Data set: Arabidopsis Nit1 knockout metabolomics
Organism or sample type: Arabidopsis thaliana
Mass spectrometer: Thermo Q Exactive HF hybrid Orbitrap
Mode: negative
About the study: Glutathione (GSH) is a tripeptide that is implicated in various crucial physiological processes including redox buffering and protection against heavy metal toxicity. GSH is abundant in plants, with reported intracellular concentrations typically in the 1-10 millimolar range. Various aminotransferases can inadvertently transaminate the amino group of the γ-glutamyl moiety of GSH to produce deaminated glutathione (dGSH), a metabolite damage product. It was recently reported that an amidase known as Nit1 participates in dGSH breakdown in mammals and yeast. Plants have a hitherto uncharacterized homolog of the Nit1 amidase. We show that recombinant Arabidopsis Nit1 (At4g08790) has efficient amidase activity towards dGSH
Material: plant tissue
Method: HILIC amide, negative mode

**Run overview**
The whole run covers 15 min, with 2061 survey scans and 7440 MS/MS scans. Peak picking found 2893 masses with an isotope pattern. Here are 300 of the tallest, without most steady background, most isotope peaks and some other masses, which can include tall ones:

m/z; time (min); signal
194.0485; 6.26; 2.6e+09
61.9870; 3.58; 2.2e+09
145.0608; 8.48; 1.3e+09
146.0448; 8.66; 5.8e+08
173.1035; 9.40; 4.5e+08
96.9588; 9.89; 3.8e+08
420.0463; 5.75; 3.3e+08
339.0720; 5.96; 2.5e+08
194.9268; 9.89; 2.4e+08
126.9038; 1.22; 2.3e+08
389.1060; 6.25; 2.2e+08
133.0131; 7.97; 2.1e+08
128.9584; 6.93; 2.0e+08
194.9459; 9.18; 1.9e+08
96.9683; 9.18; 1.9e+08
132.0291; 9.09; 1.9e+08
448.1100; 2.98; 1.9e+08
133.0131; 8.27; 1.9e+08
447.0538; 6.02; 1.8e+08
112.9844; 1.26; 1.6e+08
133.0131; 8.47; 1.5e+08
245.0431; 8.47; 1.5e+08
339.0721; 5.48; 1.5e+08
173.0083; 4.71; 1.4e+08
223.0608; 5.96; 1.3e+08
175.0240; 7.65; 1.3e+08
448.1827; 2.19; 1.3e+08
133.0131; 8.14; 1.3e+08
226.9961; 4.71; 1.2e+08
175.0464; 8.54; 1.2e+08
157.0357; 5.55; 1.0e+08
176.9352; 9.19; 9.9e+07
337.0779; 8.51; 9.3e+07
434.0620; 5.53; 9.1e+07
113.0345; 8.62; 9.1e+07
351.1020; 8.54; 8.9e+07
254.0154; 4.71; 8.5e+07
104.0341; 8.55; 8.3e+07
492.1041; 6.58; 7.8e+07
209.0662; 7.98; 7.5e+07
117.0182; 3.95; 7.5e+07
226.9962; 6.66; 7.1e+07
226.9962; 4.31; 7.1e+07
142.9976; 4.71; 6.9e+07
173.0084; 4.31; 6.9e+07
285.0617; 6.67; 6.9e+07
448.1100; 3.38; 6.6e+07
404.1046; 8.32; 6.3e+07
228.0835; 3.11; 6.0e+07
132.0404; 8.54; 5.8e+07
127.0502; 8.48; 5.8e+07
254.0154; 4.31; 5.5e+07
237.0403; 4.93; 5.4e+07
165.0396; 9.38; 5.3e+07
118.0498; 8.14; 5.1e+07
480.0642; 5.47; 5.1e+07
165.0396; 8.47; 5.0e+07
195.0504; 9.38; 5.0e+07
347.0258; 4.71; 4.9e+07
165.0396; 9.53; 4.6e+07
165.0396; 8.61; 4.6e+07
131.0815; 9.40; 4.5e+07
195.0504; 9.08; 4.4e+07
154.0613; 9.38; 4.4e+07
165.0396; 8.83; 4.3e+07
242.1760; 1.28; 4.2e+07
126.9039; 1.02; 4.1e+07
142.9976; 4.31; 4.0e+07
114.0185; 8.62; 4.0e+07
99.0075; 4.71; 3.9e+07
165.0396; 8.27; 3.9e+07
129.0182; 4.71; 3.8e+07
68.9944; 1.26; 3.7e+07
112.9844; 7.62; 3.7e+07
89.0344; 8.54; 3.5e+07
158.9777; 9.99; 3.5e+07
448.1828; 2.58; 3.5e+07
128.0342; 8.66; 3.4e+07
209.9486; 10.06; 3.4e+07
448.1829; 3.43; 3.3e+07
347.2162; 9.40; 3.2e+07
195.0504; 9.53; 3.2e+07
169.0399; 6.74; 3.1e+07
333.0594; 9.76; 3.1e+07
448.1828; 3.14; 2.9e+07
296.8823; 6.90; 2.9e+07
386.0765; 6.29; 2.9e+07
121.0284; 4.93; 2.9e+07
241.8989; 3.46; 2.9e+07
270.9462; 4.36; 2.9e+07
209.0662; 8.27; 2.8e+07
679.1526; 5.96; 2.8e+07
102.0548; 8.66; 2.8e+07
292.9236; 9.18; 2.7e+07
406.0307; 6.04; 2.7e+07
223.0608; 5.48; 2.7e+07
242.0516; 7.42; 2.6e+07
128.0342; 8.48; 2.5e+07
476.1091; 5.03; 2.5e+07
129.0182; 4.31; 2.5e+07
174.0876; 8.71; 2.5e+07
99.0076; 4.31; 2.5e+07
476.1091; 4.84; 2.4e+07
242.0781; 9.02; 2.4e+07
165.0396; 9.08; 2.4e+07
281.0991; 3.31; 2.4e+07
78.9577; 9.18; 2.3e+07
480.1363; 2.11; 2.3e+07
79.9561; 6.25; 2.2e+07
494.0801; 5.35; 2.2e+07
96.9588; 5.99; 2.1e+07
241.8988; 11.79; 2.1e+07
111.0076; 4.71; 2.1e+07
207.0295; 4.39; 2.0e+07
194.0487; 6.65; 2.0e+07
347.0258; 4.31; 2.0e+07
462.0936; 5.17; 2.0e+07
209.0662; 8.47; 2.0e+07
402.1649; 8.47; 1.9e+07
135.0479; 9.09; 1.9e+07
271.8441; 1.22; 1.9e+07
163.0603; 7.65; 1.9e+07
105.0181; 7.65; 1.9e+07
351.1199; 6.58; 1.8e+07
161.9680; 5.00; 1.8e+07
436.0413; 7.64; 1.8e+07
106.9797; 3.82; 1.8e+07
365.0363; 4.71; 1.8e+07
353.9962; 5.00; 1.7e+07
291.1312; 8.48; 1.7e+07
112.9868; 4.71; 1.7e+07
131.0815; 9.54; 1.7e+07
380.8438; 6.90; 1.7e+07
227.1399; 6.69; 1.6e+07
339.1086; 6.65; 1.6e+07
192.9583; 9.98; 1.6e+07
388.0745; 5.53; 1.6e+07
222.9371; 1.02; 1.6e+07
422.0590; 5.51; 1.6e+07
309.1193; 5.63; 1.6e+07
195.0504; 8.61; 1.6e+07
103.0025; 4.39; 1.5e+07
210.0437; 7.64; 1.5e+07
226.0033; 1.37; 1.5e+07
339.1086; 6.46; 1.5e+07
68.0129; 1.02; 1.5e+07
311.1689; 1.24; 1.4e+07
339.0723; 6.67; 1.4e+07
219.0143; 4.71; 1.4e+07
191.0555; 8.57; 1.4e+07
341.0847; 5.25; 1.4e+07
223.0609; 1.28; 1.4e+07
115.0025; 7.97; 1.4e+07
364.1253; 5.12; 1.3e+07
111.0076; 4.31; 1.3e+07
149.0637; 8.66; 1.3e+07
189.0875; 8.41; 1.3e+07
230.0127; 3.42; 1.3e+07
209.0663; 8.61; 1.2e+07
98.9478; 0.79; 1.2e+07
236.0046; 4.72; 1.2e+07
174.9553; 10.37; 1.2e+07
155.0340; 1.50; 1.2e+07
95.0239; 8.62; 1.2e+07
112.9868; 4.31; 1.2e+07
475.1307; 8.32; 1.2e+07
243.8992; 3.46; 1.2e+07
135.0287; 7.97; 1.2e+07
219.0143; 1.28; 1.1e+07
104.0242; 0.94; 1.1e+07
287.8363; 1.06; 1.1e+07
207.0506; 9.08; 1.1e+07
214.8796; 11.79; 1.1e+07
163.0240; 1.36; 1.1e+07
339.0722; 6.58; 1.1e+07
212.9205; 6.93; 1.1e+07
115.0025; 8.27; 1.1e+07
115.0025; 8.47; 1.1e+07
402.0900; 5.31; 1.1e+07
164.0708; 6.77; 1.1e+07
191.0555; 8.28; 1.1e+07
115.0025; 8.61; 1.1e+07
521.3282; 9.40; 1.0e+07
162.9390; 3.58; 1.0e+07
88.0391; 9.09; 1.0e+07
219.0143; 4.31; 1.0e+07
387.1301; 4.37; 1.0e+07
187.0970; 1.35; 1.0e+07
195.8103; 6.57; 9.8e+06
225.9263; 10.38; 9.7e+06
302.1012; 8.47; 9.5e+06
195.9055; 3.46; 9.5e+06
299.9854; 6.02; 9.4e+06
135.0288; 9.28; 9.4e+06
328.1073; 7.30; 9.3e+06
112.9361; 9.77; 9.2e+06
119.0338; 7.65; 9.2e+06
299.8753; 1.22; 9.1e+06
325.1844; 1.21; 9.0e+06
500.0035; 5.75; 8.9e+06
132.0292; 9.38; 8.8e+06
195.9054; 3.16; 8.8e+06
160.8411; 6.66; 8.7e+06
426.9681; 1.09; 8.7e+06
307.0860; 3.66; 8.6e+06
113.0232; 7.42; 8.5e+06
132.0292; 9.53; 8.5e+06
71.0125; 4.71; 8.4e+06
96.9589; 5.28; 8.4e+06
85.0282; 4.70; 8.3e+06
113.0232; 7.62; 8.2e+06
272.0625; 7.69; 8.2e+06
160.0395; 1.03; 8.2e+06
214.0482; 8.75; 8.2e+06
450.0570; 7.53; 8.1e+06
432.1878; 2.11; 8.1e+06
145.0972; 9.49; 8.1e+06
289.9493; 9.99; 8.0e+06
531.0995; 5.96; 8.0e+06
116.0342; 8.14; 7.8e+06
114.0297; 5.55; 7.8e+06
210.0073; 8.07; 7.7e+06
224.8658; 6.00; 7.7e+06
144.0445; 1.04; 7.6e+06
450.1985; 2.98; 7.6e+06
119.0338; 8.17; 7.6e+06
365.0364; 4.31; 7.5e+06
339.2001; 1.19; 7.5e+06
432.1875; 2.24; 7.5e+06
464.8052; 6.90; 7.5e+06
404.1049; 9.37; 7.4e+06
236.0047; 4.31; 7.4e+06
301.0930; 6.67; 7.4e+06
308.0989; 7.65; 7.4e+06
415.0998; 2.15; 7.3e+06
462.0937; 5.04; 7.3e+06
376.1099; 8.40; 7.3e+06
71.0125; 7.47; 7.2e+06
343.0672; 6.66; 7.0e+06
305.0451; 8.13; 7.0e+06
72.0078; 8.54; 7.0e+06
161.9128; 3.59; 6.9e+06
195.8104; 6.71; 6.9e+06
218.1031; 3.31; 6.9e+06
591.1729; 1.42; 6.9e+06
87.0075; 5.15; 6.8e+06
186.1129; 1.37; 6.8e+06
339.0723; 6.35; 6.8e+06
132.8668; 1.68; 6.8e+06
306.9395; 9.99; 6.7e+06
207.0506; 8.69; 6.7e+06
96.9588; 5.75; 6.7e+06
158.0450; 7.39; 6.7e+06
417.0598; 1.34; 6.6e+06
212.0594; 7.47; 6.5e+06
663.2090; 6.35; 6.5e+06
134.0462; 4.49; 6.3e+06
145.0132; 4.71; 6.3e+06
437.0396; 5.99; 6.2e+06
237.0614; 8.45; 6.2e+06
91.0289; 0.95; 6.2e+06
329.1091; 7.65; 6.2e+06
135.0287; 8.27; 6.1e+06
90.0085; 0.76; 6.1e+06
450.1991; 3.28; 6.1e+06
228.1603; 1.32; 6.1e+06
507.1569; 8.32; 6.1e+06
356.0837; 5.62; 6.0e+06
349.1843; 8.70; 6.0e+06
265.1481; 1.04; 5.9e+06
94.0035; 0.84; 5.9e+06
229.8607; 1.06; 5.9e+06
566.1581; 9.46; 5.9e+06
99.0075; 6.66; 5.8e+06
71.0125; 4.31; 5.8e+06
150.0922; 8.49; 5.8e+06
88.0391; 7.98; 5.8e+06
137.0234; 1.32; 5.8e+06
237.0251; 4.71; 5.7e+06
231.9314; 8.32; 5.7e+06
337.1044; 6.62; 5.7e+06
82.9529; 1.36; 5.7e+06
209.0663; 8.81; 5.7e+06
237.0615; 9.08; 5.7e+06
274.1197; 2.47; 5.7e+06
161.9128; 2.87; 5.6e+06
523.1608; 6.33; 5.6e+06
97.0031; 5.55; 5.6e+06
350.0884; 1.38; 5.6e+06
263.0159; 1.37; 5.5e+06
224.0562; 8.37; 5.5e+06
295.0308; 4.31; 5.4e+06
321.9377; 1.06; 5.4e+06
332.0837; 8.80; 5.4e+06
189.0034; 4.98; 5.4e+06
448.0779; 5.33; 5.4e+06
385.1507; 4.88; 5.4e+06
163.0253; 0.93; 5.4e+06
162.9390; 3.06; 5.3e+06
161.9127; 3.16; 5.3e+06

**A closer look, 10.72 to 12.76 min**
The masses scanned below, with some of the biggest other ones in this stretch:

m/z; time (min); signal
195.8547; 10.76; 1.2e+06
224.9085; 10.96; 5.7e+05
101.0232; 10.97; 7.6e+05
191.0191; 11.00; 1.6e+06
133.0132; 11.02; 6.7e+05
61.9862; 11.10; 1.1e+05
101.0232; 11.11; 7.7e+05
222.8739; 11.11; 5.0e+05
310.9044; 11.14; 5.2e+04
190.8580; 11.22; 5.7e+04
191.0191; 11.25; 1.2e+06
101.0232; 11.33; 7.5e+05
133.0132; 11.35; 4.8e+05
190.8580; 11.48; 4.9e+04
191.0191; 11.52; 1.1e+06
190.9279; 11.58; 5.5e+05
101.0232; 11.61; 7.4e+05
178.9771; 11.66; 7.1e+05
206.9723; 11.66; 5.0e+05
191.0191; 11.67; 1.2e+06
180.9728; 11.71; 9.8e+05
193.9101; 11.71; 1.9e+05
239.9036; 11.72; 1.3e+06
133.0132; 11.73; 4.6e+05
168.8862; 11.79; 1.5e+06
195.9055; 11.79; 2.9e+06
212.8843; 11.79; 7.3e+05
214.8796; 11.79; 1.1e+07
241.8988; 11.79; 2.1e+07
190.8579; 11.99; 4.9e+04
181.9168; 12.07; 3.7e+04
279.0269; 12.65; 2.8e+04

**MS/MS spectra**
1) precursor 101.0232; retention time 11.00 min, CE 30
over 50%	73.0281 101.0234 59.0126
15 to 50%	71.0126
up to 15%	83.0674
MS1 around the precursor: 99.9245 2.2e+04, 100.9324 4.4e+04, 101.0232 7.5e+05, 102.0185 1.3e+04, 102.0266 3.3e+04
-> Peaks explained: 73.0281 C3H5O2-, 59.0126 C2H3O2-. Composition C4H5O3-; not identified further.

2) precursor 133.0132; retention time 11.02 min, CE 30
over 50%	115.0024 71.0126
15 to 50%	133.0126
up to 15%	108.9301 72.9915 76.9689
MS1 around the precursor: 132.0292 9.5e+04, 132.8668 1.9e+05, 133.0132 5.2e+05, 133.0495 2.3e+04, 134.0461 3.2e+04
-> Assigned product ions: 115.0024 C4H3O4-, 72.9915 C2HO3-, 71.0126 C3H3O2-. Composition C4H5O5-; not identified further.

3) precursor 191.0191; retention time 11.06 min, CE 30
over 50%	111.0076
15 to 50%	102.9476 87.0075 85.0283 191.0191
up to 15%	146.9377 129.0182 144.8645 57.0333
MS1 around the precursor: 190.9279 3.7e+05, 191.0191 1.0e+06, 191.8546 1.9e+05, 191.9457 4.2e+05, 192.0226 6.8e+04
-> Level 2: Citric acid | C6H8O7 | [M-H]- | O=C(O)CC(O)(CC(=O)O)C(=O)O. Class: Organic acids and derivatives > Carboxylic acids and derivatives.

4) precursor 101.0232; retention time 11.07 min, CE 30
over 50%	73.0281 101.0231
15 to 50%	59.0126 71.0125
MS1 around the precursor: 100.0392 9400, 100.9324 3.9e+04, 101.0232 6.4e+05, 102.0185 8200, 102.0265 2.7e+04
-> Fragments: 73.0281 C3H5O2-, 71.0125 C3H3O2-, 59.0126 C2H3O2-. Composition C4H5O3-; not identified further.

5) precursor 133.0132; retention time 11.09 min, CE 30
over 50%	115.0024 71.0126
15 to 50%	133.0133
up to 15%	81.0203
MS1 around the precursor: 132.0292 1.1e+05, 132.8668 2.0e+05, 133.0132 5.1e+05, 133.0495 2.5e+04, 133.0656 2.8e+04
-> Assigned product ions: 115.0024 C4H3O4-, 71.0126 C3H3O2-. Composition C4H5O5-; not identified further.

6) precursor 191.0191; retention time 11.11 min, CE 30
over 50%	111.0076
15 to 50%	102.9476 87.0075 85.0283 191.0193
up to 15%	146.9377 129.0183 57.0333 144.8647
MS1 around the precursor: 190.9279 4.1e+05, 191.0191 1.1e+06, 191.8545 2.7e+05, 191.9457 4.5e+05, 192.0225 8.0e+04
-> Fragment formulas: 111.0076 C5H3O3-, 87.0075 C3H3O3-, 85.0283 C4H5O2-. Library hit: Citric acid; C6H8O7; [M-H]-; OC(=O)C(O)(CC(=O)O)CC(=O)O. Compound class: Organic acids and derivatives > Carboxylic acids and derivatives.

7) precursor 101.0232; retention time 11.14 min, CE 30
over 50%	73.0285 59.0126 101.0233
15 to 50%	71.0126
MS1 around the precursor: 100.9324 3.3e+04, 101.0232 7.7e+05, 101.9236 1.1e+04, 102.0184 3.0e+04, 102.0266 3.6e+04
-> Fragment formulas: 73.0285 C3H5O2-, 59.0126 C2H3O2-. Composition C4H5O3-; not identified further.

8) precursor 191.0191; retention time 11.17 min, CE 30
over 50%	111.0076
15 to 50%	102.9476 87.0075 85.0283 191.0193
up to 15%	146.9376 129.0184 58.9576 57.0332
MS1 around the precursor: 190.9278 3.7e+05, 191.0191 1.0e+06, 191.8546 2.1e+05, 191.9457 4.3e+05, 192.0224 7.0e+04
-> Peaks explained: 129.0184 C5H5O4-, 111.0076 C5H3O3-, 87.0075 C3H3O3-, 85.0283 C4H5O2-. Citric acid, C6H8O7, [M-H]-, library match (level 2). SMILES O=C(O)CC(O)(CC(=O)O)C(=O)O Isomers are not excluded.

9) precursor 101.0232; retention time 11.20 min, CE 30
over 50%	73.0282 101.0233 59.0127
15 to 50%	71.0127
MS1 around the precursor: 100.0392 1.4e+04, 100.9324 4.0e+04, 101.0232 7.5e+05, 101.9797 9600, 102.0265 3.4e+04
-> Assigned product ions: 73.0282 C3H5O2-, 59.0127 C2H3O2-. Composition C4H5O3-; not identified further.

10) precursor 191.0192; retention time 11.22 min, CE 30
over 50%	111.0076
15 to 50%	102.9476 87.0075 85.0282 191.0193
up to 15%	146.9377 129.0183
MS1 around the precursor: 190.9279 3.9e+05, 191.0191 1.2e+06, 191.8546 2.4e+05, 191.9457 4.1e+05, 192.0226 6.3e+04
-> Assigned ions: 111.0076 C5H3O3-, 87.0075 C3H3O3-. Level 2: Citric acid | C6H8O7 | [M-H]- | O=C(O)CC(O)(CC(=O)O)C(=O)O. Compound class: Organic acids and derivatives / Carboxylic acids and derivatives.

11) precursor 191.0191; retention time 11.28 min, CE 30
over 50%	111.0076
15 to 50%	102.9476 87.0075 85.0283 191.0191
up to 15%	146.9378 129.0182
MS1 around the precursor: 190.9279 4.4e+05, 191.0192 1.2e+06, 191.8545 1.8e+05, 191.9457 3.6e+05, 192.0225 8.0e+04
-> Fragment formulas: 111.0076 C5H3O3-, 87.0075 C3H3O3-. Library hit: Citric acid; C6H8O7; [M-H]-; O=C(O)CC(O)(CC(=O)O)C(=O)O. Class: Carboxylic acids and derivatives.

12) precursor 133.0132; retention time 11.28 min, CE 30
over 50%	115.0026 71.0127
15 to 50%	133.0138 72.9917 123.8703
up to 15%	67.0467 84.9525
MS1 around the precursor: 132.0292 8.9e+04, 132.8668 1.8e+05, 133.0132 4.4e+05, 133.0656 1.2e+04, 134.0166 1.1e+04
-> Assigned product ions: 115.0026 C4H3O4-, 71.0127 C3H3O2-. Composition C4H5O5-; not identified further.

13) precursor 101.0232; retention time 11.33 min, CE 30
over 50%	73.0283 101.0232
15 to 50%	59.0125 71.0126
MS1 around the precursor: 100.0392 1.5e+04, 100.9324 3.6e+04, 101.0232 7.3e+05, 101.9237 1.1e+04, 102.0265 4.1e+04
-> Fragment formulas: 73.0283 C3H5O2-, 71.0126 C3H3O2-, 59.0125 C2H3O2-. Composition C4H5O3-; not identified further.

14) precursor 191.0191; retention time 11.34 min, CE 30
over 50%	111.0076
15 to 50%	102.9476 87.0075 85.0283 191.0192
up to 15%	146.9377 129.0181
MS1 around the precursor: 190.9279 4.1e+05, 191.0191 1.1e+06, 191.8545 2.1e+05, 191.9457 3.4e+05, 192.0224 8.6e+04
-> Citric acid, C6H8O7, [M-H]-, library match (level 2). SMILES O=C(O)CC(O)(CC(=O)O)C(=O)O. Class: Carboxylic acids and derivatives.

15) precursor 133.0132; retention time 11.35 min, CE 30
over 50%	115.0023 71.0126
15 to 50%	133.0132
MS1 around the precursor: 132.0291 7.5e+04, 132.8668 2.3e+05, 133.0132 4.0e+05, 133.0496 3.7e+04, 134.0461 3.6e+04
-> Fragments: 115.0023 C4H3O4-, 71.0126 C3H3O2-. Composition C4H5O5-; not identified further.

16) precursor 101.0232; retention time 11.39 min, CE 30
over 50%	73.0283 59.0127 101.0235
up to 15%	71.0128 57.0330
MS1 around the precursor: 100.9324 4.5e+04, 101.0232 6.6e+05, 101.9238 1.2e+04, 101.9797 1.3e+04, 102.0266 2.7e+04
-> Fragments: 73.0283 C3H5O2-, 71.0128 C3H3O2-, 59.0127 C2H3O2-, 57.0330 C3H5O-. Composition C4H5O3-; not identified further.

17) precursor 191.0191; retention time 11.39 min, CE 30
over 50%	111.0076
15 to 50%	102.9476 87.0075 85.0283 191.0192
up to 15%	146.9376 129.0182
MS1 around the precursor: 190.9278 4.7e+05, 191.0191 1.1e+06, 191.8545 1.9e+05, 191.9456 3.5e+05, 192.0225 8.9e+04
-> Fragments: 111.0076 C5H3O3-, 87.0075 C3H3O3-. Putatively Citric acid (C6H8O7, [M-H]-): O=C(O)CC(O)(CC(=O)O)C(=O)O

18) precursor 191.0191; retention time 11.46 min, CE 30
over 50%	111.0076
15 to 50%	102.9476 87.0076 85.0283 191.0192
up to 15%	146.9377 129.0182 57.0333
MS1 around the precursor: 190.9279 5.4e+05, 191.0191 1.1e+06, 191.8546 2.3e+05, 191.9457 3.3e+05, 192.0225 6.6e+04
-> [M-H]- of Citric acid (C6H8O7); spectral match. O=C(O)CC(O)(CC(=O)O)C(=O)O

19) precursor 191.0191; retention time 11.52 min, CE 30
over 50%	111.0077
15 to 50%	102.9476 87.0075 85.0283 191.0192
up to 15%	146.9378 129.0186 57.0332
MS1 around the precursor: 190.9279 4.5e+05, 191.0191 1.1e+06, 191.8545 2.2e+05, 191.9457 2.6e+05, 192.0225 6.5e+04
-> Assigned product ions: 111.0077 C5H3O3-, 87.0075 C3H3O3-, 85.0283 C4H5O2-. Citric acid, C6H8O7, [M-H]-, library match (level 2). SMILES O=C(O)CC(O)(CC(=O)O)C(=O)O

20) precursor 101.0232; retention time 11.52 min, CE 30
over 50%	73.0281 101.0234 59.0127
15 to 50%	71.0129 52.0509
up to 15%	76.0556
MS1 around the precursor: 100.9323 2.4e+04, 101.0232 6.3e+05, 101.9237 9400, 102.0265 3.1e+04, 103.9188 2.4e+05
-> Peaks explained: 73.0281 C3H5O2-, 71.0129 C3H3O2-, 59.0127 C2H3O2-. Composition C4H5O3-; not identified further.

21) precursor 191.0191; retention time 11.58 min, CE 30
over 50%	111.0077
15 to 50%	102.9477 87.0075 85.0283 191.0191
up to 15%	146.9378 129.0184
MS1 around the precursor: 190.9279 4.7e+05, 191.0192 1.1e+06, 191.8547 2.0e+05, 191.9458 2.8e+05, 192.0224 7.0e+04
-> Assigned product ions: 129.0184 C5H5O4-, 111.0077 C5H3O3-, 87.0075 C3H3O3-, 85.0283 C4H5O2-. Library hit: Citric acid; C6H8O7; [M-H]-; O=C(O)CC(O)(CC(=O)O)C(=O)O.

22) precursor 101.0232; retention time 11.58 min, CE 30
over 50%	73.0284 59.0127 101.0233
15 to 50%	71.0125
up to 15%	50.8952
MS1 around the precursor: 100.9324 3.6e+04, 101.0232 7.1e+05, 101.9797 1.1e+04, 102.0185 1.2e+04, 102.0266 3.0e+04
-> Composition C4H5O3-; not identified further.

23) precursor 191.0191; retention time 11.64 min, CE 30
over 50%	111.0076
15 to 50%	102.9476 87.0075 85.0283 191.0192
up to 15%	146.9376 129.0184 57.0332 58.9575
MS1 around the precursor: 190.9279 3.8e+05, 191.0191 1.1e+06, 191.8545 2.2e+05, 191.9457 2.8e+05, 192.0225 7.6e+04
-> Putatively Citric acid (C6H8O7, [M-H]-): O=C(O)CC(O)(CC(=O)O)C(=O)O. (Organic acids and derivatives / Carboxylic acids and derivatives)

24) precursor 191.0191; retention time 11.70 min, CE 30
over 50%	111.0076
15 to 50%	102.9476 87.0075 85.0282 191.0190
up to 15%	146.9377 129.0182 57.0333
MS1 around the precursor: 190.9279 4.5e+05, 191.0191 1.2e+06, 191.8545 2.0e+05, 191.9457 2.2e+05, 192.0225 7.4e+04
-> Putatively Citric acid (C6H8O7, [M-H]-): O=C(O)CC(O)(CC(=O)O)C(=O)O Stereochemistry is not determined. Belongs to Carboxylic acids and derivatives.

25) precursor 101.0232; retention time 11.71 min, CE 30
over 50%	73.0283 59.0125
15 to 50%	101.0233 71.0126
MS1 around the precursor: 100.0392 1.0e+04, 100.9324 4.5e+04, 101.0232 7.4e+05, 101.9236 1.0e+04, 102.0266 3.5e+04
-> Peaks explained: 73.0283 C3H5O2-, 71.0126 C3H3O2-, 59.0125 C2H3O2-. Composition C4H5O3-; not identified further.

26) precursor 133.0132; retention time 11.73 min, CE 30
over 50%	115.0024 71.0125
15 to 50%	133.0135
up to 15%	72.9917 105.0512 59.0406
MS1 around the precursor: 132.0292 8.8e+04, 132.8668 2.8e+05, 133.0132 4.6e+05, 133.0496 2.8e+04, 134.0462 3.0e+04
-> Assigned ions: 115.0024 C4H3O4-, 71.0125 C3H3O2-. Composition C4H5O5-; not identified further.

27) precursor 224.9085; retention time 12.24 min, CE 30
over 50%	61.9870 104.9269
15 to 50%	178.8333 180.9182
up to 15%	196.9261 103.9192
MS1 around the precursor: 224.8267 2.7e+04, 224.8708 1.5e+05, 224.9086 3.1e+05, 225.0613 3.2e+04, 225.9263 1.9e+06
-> Likely inorganic or metal-containing ion.

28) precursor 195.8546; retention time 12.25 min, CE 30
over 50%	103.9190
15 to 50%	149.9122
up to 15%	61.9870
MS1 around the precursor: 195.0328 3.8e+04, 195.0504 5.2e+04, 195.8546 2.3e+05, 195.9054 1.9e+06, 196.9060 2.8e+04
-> Likely inorganic or metal-containing ion. The spectrum may be mixed.

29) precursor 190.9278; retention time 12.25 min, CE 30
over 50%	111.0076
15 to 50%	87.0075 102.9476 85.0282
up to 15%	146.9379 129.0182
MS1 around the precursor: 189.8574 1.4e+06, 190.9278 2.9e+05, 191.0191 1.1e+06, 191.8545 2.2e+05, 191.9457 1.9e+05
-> Likely inorganic or metal-containing ion. The spectrum may be mixed.

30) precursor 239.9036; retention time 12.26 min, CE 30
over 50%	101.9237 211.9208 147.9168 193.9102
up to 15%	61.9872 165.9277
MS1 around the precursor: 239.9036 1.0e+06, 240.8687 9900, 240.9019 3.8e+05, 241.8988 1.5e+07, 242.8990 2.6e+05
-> Likely inorganic or metal-containing ion.

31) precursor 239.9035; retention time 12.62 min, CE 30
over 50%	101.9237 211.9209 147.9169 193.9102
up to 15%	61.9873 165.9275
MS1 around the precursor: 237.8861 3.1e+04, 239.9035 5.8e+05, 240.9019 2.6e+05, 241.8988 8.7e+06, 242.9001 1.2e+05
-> Likely inorganic or metal-containing ion.

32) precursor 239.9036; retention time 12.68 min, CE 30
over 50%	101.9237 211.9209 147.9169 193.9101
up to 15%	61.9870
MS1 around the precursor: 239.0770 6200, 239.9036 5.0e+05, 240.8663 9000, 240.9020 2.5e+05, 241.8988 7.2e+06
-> Likely inorganic or metal-containing ion.

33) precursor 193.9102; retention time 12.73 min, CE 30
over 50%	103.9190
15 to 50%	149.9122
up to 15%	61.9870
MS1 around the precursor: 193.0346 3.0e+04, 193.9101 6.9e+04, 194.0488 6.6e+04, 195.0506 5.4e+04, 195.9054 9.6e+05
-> Likely inorganic or metal-containing ion. The spectrum may be mixed.

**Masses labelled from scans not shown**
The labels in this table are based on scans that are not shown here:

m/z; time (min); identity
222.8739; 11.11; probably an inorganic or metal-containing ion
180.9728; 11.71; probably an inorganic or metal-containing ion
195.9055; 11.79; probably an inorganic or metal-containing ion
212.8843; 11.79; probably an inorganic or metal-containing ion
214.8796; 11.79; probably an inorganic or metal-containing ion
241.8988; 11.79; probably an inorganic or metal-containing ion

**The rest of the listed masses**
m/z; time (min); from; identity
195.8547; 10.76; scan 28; probably an inorganic or metal-containing ion
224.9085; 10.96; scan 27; probably an inorganic or metal-containing ion
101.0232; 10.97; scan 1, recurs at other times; C4H5O3- (perhaps background, or a peak's tail)
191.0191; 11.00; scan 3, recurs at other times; putatively Citric acid, C6H8O7 [M-H]- (perhaps background, or a peak's tail)
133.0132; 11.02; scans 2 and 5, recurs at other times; C4H5O5- (perhaps background, or a peak's tail)
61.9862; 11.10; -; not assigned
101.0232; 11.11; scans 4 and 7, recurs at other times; C4H5O3- (perhaps background, or a peak's tail)
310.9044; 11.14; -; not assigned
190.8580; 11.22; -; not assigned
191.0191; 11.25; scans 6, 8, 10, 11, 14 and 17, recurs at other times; putatively Citric acid, C6H8O7 [M-H]- (perhaps background, or a peak's tail)
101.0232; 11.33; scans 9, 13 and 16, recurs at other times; C4H5O3- (perhaps background, or a peak's tail)
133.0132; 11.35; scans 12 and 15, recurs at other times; C4H5O5- (perhaps background, or a peak's tail)
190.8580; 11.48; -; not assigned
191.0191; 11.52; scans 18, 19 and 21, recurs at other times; putatively Citric acid, C6H8O7 [M-H]- (perhaps background, or a peak's tail)
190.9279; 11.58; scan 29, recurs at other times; probably an inorganic or metal-containing ion (perhaps background, or a peak's tail)
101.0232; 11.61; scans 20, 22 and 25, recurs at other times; C4H5O3- (perhaps background, or a peak's tail)
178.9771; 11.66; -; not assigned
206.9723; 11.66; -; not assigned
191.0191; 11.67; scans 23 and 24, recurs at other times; putatively Citric acid, C6H8O7 [M-H]- (perhaps background, or a peak's tail)
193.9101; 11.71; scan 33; probably an inorganic or metal-containing ion
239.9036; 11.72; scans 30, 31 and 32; probably an inorganic or metal-containing ion
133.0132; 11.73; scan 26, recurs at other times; C4H5O5- (perhaps background, or a peak's tail)
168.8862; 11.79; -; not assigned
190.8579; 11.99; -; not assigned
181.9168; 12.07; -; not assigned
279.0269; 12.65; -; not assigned